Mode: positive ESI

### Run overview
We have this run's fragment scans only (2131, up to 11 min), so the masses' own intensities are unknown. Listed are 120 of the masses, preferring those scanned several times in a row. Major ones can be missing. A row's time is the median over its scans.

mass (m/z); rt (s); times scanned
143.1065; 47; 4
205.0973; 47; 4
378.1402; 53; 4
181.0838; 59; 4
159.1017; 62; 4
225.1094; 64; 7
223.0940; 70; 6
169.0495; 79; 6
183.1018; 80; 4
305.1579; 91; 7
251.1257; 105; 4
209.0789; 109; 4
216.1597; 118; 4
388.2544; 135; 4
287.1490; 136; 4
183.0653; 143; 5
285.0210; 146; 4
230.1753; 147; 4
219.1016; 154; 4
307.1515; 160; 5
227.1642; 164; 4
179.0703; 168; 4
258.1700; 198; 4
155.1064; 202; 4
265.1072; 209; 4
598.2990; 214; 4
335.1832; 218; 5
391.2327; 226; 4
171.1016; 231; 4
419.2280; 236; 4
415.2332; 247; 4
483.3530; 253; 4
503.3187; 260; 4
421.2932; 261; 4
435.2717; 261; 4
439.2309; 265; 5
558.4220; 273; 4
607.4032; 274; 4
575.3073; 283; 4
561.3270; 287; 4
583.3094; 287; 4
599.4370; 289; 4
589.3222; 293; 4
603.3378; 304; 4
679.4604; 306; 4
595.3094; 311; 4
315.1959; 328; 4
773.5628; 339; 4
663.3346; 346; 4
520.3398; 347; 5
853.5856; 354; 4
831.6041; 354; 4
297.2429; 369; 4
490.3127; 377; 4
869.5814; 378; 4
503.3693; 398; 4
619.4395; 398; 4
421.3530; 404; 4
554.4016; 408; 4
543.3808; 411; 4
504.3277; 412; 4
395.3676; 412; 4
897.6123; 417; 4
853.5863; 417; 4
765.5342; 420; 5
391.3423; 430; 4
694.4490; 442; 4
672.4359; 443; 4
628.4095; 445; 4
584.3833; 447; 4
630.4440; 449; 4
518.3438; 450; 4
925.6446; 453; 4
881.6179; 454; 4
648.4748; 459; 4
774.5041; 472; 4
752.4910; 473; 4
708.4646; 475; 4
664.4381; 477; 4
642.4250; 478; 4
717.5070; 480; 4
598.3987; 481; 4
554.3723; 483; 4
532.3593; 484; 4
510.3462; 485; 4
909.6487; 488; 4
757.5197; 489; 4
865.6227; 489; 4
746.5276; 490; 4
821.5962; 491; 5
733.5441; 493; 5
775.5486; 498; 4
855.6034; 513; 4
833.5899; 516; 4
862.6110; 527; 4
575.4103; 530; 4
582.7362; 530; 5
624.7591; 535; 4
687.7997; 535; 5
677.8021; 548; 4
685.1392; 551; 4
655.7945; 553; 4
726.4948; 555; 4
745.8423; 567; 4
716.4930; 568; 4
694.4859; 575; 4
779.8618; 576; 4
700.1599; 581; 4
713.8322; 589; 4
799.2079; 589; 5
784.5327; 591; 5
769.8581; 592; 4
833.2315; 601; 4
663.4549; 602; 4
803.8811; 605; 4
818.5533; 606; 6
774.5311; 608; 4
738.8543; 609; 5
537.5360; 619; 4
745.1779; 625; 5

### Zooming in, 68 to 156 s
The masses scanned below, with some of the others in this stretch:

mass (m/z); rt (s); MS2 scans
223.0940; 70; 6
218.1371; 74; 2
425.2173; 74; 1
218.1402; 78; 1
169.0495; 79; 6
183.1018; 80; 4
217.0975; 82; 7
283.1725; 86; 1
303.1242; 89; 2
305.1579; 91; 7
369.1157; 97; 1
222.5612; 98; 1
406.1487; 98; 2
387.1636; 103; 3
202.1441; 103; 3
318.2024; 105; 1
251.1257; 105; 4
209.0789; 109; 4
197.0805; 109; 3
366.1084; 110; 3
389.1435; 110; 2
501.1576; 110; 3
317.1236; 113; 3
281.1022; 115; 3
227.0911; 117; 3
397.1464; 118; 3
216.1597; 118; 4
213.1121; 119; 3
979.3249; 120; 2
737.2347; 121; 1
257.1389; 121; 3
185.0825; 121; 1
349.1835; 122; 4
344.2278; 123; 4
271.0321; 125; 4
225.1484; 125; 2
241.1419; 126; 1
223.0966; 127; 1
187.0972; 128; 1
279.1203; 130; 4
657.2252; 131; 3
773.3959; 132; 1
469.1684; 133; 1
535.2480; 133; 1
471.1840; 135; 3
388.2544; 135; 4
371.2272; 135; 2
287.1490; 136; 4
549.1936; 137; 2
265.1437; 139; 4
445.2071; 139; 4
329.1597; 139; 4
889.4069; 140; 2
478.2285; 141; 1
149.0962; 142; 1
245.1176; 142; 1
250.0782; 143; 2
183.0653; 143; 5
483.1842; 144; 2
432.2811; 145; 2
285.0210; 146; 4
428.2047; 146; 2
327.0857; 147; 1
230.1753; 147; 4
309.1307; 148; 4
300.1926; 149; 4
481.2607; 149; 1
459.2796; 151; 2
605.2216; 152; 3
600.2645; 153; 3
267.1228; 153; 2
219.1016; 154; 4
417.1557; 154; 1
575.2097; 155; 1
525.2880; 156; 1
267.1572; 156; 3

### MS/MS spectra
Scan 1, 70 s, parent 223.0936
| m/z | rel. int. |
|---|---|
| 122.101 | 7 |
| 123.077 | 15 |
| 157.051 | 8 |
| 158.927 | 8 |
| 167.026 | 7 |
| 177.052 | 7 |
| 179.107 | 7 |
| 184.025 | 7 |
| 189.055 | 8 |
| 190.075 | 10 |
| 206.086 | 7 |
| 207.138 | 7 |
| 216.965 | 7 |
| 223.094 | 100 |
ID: Best ion formula, uncertain: C10H16NaO4+.

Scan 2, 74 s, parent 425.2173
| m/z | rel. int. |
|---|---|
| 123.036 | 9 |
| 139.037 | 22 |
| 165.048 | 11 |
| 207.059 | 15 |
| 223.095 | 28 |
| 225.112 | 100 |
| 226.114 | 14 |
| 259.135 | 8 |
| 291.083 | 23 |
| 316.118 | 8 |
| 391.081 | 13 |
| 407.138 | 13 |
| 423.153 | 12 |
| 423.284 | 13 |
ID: Best ion formula, uncertain: C23H29N4O4+. A better scan would help confirm this.
Assigned peaks:
  139.037 C5H5N3O2+•
  223.095 C10H13N3O3+•
  225.112 C12H17O4+

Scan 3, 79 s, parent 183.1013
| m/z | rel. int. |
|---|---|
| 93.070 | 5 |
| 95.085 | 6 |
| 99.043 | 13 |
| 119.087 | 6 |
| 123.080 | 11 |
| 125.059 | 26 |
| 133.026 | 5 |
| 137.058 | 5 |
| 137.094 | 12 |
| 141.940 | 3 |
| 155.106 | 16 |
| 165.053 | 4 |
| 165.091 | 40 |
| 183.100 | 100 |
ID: Ion formula C10H15O3+; adduct and structure open. A better scan would help confirm this.
Assigned peaks:
  93.070 C7H9+
  95.085 C7H11+
  99.043 C5H7O2+
  123.080 C8H11O+
  125.059 C7H9O2+
  155.106 C9H15O2+
  165.091 C10H13O2+
  183.100 C10H15O3+ (precursor)

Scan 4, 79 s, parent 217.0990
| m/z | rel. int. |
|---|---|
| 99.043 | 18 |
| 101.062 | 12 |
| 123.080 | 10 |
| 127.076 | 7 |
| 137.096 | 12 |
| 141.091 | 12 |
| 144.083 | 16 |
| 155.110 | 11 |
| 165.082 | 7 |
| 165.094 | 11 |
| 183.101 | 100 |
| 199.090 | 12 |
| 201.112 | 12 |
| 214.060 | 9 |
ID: Fragments with one fitting formula: 141.091 C8H13O2+, 137.096 C9H13O+, 127.076 C7H11O2+, 123.080 C8H11O+. Ranked ion formulas (unconfirmed): C10H18O3P+ 0.33.

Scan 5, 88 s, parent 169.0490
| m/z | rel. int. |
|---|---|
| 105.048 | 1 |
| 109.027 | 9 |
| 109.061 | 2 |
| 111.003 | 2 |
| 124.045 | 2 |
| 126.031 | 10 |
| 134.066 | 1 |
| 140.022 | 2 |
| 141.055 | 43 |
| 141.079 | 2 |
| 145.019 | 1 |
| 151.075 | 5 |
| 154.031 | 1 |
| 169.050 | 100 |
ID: C8H9O4+; most likely C8H8O4 as [M+H]+. No structure assigned. A better scan would help confirm this.
Structure candidates for C8H8O4 [M+H]+, most likely first:
  2,6-Dimethoxyquinone, COC1=CC(=O)C=C(OC)C1=O 0.23
  Citreopyrone C, COc1cc(=O)oc(C=O)c1C 0.07
  (4-hydroxy-3-methoxyphenyl) formate, COc1cc(OC=O)ccc1O 0.03
  not listed 0.67
Assigned peaks:
  109.027 C6H5O2+
  126.031 C6H6O3+•
  141.055 C7H9O3+
  169.050 C8H9O4+ (precursor)

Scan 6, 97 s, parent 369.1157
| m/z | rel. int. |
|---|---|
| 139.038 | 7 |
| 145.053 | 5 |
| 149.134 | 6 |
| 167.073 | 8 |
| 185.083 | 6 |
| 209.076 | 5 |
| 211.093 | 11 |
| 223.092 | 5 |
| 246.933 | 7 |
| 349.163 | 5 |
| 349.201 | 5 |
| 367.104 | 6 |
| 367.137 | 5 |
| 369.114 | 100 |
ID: Best ion formula, uncertain: C15H22NaO9+. A better scan would help confirm this.

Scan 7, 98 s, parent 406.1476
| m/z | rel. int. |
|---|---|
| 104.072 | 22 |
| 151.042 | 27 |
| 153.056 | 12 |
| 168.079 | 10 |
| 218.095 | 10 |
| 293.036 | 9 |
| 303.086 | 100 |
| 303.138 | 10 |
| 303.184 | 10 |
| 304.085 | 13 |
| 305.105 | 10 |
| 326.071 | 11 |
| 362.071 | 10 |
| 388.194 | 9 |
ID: C20H24NO8+; most likely C20H23NO8 as [M+H]+. No structure assigned. A better scan would help confirm this.
Structure candidates for C20H23NO8 [M+H]+, most likely first:
  O=C(O)CCCNCc1c(O)cc(O)c2c1OC(c1ccc(O)c(O)c1)C(O)C2 (in silico) 0.14
  not listed 0.86
Assigned peaks:
  303.086 C16H15O6+
  305.105 C19H15NO3+•

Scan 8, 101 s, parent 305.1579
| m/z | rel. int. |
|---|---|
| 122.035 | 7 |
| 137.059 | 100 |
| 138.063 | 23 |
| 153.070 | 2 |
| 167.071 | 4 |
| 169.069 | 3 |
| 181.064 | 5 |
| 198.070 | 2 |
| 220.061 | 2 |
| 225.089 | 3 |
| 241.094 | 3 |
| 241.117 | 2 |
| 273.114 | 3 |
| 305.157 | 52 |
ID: Tentatively Hexaethylene glycol, OCCOCCOCCOCCOCCOCCO or a related isomer (C12H26O7, [M+Na]+). This ion alone may not settle the call.
Assigned peaks:
  137.059 C8H9O2+
  167.071 C9H11O3+
  305.157 C12H26NaO7+ (precursor)

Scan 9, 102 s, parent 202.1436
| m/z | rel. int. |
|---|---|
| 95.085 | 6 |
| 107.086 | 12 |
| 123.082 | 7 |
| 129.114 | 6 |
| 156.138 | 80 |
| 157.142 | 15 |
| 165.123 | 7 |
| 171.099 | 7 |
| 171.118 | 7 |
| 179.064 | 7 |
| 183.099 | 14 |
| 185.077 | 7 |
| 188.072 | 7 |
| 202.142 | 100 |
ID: Neutral losses: CH2O2 to 156.138. Ranked ion formulas (unconfirmed): C10H20NO3+ 0.61. If right, neutral C10H19NO3, [M+H]+. Under C10H20NO3+: fragment formulas: 156.138 C9H18NO+, 107.086 C8H11+, 95.085 C7H11+.

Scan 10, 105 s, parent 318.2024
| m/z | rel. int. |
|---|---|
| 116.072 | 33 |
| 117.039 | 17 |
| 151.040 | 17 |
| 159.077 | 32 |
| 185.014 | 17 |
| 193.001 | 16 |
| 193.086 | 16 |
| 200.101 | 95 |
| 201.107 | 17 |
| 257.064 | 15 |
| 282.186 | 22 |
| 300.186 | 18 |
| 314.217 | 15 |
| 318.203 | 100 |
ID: Fragments with one fitting formula: 159.077 C6H11N2O3+.

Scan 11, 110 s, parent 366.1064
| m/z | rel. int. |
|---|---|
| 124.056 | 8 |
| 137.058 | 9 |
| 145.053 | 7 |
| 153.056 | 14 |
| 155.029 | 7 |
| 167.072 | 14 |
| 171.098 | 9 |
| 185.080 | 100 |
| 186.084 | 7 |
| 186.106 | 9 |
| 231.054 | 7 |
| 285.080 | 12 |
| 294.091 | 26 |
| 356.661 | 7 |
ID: Unassigned.

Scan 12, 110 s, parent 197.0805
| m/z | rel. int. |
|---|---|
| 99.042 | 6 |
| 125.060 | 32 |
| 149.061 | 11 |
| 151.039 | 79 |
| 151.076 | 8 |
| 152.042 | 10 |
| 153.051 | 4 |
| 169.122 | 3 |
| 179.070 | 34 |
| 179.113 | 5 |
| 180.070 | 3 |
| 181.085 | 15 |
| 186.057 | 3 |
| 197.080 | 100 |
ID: C10H13O4+; most likely C10H12O4 as [M+H]+. No structure assigned. A better scan would help confirm this.
Structure candidates for C10H12O4 [M+H]+, most likely first:
  beta-Hydroxypropiovanillone, COc1cc(C(=O)CCO)ccc1O 0.31
  Ethyl vanillate, CCOC(=O)c1ccc(O)c(OC)c1 0.07
  2,4'-dihydroxy-3'-methoxypropiophenone, COc1cc(C(=O)C(C)O)ccc1O 0.03
  not listed 0.59
Assigned peaks:
  125.060 C7H9O2+
  151.039 C8H7O3+
  151.076 C9H11O2+
  179.070 C10H11O3+
  197.080 C10H13O4+ (precursor)

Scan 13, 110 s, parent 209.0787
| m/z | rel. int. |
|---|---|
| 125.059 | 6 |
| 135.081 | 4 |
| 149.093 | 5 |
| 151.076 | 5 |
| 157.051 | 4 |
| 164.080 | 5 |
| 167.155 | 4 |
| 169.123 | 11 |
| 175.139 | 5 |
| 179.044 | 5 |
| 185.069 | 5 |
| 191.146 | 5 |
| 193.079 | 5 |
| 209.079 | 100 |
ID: Best ion formula, uncertain: C9H14NaO4+. A better scan would help confirm this.

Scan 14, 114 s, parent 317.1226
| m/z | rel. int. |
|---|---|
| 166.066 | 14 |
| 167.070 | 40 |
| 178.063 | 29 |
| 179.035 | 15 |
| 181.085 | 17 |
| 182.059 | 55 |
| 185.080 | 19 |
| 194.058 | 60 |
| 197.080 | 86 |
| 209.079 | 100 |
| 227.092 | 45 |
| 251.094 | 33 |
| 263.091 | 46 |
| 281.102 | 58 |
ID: Ion formula C14H21O8+; adduct and structure open. A better scan would help confirm this.

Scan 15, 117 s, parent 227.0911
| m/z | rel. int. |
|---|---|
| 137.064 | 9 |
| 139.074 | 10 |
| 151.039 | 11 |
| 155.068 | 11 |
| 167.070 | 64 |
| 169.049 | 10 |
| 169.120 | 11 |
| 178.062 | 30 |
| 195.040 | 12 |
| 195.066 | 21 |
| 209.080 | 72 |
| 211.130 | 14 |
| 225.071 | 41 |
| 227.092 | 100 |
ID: Ion formula C11H15O5+; adduct and structure open.
Assigned peaks:
  151.039 C8H7O3+
  167.070 C9H11O3+
  169.049 C8H9O4+
  178.062 C10H10O3+•
  209.080 C11H13O4+
  227.092 C11H15O5+ (precursor)

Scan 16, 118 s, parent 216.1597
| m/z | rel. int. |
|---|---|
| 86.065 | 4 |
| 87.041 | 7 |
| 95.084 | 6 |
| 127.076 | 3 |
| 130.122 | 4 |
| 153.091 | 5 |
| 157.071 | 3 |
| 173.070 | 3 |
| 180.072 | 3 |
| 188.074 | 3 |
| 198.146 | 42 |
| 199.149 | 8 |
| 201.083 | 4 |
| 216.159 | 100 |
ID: Best ion formula, uncertain: C11H22NO3+.

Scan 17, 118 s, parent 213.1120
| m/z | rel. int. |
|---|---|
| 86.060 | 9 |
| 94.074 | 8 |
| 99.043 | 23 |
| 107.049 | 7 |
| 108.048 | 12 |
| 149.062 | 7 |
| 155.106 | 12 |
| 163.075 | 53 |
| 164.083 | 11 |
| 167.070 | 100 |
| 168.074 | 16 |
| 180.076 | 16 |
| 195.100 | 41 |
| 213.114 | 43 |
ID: C11H17O4+; most likely C11H16O4 as [M+H]+. No structure assigned.
Structure candidates for C11H16O4 [M+H]+, most likely first:
  4-(3-hydroxypropyl)-2,6-dimethoxyphenol, COc1cc(CCCO)cc(OC)c1O 0.31
  5-(3-Hydroxypropyl)-2,3-dimethoxyphenol, COc1cc(CCCO)cc(O)c1OC 0.09
  3-(2-hydroxypropyl)-4,5-dimethoxyphenol, COc1cc(O)cc(CC(C)O)c1OC 0.03
  not listed 0.57
Assigned peaks:
  107.049 C7H7O+
  155.106 C9H15O2+
  163.075 C10H11O2+
  164.083 C10H12O2+•
  167.070 C9H11O3+
  213.114 C11H17O4+ (precursor)

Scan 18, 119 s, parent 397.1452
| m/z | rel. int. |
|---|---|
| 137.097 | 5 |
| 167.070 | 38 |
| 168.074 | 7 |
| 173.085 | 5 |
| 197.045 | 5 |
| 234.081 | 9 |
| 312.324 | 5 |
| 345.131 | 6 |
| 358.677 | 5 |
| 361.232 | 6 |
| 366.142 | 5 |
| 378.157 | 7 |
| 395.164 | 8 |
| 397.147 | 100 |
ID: Best ion formula, uncertain: C17H26NaO9+. A better scan would help confirm this.

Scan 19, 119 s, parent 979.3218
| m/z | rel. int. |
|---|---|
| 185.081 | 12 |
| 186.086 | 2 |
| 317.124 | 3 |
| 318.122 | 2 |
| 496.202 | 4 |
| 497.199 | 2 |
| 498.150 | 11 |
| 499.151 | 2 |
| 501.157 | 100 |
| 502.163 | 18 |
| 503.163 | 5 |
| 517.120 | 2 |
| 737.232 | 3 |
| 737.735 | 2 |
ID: Ion formula C40H60NaO26+; adduct and structure open.
Assigned peaks:
  185.081 C9H13O4+
  501.157 C20H30NaO13+

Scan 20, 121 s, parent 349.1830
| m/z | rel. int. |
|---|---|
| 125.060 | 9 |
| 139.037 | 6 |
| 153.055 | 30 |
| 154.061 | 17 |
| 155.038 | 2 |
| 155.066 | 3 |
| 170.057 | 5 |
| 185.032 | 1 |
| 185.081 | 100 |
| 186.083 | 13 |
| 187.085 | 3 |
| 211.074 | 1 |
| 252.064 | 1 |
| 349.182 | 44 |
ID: Tentatively heptaethylene glycol, OCCOCCOCCOCCOCCOCCOCCO (C14H30O8, [M+Na]+). This ion alone may not settle the call.
Assigned peaks:
  125.060 C7H9O2+
  153.055 C8H9O3+
  185.081 C9H13O4+
  349.182 C14H30NaO8+ (precursor)

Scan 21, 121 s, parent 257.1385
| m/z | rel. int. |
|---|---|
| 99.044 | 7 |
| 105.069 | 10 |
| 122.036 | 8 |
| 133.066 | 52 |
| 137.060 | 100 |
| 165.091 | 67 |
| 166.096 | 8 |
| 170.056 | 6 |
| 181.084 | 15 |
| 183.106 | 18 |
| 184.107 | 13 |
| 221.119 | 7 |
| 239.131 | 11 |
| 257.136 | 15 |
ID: Ion formula C13H21O5+; adduct and structure open. A better scan would help confirm this.
Assigned peaks:
  99.044 C5H7O2+
  137.060 C8H9O2+
  165.091 C10H13O2+
  257.136 C13H21O5+ (precursor)

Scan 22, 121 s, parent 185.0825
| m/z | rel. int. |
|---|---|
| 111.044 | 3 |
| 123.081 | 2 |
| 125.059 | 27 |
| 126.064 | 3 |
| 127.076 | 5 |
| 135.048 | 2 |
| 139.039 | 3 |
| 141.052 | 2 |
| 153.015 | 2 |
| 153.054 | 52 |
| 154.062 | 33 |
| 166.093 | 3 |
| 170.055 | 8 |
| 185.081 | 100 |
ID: Fragments with one fitting formula: 139.039 C7H7O3+, 127.076 C7H11O2+.

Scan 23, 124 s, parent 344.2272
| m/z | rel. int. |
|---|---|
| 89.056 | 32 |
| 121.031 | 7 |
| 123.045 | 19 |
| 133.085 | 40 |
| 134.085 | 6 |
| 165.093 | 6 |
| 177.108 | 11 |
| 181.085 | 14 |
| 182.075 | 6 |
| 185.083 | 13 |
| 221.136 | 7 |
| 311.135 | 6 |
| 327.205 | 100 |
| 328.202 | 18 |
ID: Elutes with scan 20, and together they fit one molecule, C14H30O8, as [M+Na]+ there and [M+NH4]+ here. So this ion is probably C14H34NO8+.

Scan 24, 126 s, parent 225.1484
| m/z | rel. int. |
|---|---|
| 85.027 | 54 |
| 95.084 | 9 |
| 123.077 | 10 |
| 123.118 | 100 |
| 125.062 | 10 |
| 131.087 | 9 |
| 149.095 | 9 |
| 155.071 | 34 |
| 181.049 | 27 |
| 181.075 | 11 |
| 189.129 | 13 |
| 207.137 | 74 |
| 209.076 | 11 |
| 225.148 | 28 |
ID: C13H21O3+; most likely C13H20O3 as [M+H]+. No structure assigned. A better scan would help confirm this.
Assigned peaks:
  85.027 C4H5O2+
  123.118 C9H15+
  207.137 C13H19O2+
  225.148 C13H21O3+ (precursor)

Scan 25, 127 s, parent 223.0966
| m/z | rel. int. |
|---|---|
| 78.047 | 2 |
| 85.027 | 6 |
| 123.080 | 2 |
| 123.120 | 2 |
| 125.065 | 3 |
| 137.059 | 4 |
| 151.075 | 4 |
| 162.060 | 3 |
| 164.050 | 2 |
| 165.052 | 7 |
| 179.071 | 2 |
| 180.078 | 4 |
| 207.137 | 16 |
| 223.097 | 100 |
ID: Best ion formula, uncertain: C12H15O4+.

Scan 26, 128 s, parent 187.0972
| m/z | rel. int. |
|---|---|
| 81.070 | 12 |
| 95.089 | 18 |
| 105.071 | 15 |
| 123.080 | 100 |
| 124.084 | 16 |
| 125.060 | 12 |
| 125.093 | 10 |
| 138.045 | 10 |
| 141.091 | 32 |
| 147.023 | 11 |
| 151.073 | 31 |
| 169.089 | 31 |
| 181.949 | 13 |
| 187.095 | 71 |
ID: C9H15O4+; most likely C9H14O4 as [M+H]+. No structure assigned. A better scan would help confirm this.
Assigned peaks:
  81.070 C6H9+
  123.080 C8H11O+
  125.060 C7H9O2+
  141.091 C8H13O2+
  187.095 C9H15O4+ (precursor)

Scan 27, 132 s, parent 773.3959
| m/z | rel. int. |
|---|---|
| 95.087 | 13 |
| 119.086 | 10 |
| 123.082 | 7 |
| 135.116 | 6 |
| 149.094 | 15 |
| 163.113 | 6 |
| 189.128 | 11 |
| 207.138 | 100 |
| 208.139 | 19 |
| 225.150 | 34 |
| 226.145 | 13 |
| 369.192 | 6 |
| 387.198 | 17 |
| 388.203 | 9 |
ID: Best ion formula, uncertain: C38H61O16+. A better scan would help confirm this.
Assigned peaks:
  119.086 C9H11+
  135.116 C10H15+
  189.128 C13H17O+
  207.138 C13H19O2+

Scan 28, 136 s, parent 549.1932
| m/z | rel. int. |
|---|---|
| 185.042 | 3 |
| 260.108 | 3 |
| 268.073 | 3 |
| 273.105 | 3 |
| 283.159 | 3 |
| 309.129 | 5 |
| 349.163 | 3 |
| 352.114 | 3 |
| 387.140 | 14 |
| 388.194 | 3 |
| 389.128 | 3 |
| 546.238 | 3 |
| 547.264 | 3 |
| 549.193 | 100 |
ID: Neutral losses: C6H10O5 to 387.140.

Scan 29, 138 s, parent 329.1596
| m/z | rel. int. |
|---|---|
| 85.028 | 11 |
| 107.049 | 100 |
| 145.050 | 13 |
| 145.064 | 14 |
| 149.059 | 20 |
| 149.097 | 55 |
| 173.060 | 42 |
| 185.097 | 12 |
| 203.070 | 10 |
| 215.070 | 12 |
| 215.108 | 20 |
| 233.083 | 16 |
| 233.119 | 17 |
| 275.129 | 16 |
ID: C16H25O7+; most likely C16H24O7 as [M+H]+. No structure assigned.
Structure candidates for C16H24O7 [M+H]+, most likely first:
  Rhododendrin, CC(CCc1ccc(O)cc1)OC1OC(CO)C(O)C(O)C1O 0.47
  CC(O)CCc1ccc(OC2OC(CO)C(O)C(O)C2O)cc1 0.10
  not listed 0.43
Assigned peaks:
  85.028 C4H5O2+
  107.049 C7H7O+
  145.050 C6H9O4+
  149.059 C9H9O2+
  149.097 C10H13O+
  173.060 C11H9O2+
  215.070 C13H11O3+
  275.129 C16H19O4+

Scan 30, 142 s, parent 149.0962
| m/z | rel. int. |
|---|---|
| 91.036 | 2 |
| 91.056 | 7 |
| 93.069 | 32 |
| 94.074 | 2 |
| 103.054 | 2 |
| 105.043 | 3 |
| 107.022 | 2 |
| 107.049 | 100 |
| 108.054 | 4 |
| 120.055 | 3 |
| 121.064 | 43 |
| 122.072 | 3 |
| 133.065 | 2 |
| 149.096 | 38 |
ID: Ion formula C10H13O+; adduct and structure open.
Assigned peaks:
  93.069 C7H9+
  107.049 C7H7O+
  121.064 C8H9O+
  149.096 C10H13O+ (precursor)

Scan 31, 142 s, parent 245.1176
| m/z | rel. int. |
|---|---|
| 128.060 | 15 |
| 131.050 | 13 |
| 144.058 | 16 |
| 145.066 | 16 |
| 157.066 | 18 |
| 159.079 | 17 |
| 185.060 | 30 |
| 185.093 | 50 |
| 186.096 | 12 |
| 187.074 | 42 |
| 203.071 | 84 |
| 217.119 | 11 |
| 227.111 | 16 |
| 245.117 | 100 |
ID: Ion formula C15H17O3+; adduct and structure open.

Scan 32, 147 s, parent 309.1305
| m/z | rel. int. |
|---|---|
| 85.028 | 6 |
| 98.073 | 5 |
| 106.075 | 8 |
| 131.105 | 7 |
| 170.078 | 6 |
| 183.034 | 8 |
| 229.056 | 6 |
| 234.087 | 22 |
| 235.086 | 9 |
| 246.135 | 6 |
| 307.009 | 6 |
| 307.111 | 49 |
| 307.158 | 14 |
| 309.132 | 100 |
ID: Best ion formula, uncertain: C14H22NaO6+. A better scan would help confirm this.

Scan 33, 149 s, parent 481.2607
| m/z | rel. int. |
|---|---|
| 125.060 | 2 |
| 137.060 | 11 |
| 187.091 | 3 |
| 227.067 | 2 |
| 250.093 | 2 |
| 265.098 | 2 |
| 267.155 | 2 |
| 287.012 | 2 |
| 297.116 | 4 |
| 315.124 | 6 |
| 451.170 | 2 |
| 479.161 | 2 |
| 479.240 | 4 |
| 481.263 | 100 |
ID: Ion formula C20H42NaO11+; adduct and structure open. This ion alone may not settle the call.

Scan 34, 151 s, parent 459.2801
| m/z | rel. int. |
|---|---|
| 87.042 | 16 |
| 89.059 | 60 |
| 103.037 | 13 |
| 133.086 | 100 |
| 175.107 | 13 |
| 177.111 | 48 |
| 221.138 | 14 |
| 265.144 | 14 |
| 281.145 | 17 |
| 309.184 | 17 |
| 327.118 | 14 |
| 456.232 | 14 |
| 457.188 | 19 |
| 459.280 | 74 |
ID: Likely decaethylene glycol, OCCOCCOCCOCCOCCOCCOCCOCCOCCOCCO (C20H42O11, [M+H]+). Class: Organooxygen compounds.
Structure candidates for C20H42O11 [M+H]+, most likely first:
  decaethylene glycol, OCCOCCOCCOCCOCCOCCOCCOCCOCCOCCO 0.82
  not listed 0.18
Assigned peaks:
  89.059 C4H9O2+
  133.086 C6H13O3+
  177.111 C8H17O4+
  221.138 C10H21O5+
  459.280 C20H43O11+ (precursor)

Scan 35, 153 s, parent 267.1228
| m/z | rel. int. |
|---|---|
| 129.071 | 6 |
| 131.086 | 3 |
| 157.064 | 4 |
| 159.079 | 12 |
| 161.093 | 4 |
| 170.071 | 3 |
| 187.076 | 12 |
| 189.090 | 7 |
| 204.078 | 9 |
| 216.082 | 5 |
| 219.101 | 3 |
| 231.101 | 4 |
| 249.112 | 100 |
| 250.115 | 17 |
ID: C14H19O5+; most likely C14H18O5 as [M+H]+. No structure assigned.
Assigned peaks:
  187.076 C12H11O2+
  189.090 C12H13O2+
  231.101 C14H15O3+
  249.112 C14H17O4+

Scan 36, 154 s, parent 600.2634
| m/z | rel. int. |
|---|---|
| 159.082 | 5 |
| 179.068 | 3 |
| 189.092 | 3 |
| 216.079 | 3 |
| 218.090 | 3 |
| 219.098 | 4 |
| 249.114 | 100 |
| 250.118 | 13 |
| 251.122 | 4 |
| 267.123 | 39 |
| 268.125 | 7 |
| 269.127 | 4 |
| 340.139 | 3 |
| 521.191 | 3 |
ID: Ion formula C28H42NO13+; adduct and structure open. Class: Lignan glycosides.
Assigned peaks:
  249.114 C17H15NO+•
  267.123 C14H19O5+

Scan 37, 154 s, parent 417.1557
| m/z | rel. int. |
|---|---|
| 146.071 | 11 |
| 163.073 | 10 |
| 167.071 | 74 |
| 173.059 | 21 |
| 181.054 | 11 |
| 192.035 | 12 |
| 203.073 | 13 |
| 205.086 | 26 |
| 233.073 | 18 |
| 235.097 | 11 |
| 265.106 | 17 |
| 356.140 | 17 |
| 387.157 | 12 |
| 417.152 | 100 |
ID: Fragments with one fitting formula: 167.071 C9H11O3+, 146.071 C8H8N3+.

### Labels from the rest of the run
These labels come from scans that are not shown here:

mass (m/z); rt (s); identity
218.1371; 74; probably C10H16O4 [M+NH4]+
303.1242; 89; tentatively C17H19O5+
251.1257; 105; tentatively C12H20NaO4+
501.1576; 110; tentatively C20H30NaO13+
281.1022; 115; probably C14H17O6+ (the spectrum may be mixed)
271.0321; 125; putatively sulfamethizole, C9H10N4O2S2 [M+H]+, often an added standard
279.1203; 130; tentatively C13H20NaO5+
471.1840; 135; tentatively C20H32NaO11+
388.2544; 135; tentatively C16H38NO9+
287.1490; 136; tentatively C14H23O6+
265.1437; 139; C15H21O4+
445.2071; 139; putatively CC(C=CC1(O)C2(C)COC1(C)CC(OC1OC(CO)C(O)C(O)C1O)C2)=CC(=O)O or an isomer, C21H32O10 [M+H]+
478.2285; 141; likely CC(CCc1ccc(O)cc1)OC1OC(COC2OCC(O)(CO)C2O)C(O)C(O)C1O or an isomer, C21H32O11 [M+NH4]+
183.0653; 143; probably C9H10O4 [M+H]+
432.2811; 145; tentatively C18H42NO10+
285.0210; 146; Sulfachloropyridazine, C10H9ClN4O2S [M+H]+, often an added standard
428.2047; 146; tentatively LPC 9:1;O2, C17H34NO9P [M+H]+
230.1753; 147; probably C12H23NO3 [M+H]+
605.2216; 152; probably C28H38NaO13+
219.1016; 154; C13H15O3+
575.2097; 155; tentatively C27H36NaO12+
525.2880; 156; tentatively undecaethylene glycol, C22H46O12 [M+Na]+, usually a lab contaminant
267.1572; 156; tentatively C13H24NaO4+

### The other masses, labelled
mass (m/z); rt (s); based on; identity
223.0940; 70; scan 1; tentatively C10H16NaO4+
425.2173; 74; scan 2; tentatively C23H29N4O4+
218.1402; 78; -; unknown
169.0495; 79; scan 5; probably C8H8O4 [M+H]+
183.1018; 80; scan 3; probably C10H15O3+
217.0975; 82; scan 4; unknown
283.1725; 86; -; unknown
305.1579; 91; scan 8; tentatively Hexaethylene glycol or an isomer, C12H26O7 [M+Na]+, usually a lab contaminant
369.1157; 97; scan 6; tentatively C15H22NaO9+
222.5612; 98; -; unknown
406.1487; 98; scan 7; probably C20H23NO8 [M+H]+
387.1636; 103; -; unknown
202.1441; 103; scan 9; unknown
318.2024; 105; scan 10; unknown
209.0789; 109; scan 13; tentatively C9H14NaO4+
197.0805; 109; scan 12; probably C10H12O4 [M+H]+
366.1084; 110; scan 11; unknown
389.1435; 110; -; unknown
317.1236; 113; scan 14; probably C14H21O8+
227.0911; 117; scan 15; C11H15O5+
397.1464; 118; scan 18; tentatively C17H26NaO9+
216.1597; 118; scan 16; tentatively C11H22NO3+
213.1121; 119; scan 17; probably C11H16O4 [M+H]+
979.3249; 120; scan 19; C40H60NaO26+
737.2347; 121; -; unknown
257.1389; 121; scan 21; probably C13H21O5+
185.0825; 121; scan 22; unknown
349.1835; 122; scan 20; tentatively heptaethylene glycol, C14H30O8 [M+Na]+, usually a lab contaminant
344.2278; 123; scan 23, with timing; probably [M+NH4]+ of the molecule that gives 349.1835 (tentatively heptaethylene glycol), usually a lab contaminant
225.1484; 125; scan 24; probably C13H20O3 [M+H]+
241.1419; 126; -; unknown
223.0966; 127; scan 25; tentatively C12H15O4+
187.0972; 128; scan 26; probably C9H14O4 [M+H]+
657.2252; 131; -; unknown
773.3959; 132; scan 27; tentatively C38H61O16+
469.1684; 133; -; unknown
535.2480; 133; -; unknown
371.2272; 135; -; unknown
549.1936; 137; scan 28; unknown
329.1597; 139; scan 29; probably C16H24O7 [M+H]+
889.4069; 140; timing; probably [2M+H]+ of the molecule that gives 445.2071 (C21H32O10)
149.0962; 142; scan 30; C10H13O+
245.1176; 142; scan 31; probably C15H17O3+
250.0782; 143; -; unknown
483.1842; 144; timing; probably [M+Na]+ of the molecule that gives 478.2285 (C21H32O11)
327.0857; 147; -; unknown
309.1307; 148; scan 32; tentatively C14H22NaO6+
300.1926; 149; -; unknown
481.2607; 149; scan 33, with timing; probably [M+Na]+ of the molecule that gives 459.2796 (likely decaethylene glycol), usually a lab contaminant
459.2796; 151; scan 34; likely decaethylene glycol, C20H42O11 [M+H]+, usually a lab contaminant
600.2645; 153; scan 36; C28H42NO13+
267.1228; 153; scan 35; probably C14H18O5 [M+H]+
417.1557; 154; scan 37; unknown

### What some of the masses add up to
- At 122 s, 2 masses probably come from one molecule, tentatively heptaethylene glycol (C14H30O8), usually a lab contaminant: 349.1835 [M+Na]+ and 344.2278 [M+NH4]+.
- At 139 s, 2 masses probably come from one molecule, putatively CC(C=CC1(O)C2(C)COC1(C)CC(OC1OC(CO)C(O)C(O)C1O)C2)=CC(=O)O or an isomer (C21H32O10): 445.2071 [M+H]+ and 889.4069 [2M+H]+.
- At 141 s, 2 masses probably come from one molecule, likely CC(CCc1ccc(O)cc1)OC1OC(COC2OCC(O)(CO)C2O)C(O)C(O)C1O or an isomer (C21H32O11): 478.2285 [M+NH4]+ and 483.1842 [M+Na]+.
- At 151 s, 2 masses probably come from one molecule, likely decaethylene glycol (C20H42O11), usually a lab contaminant: 459.2796 [M+H]+ and 481.2607 [M+Na]+.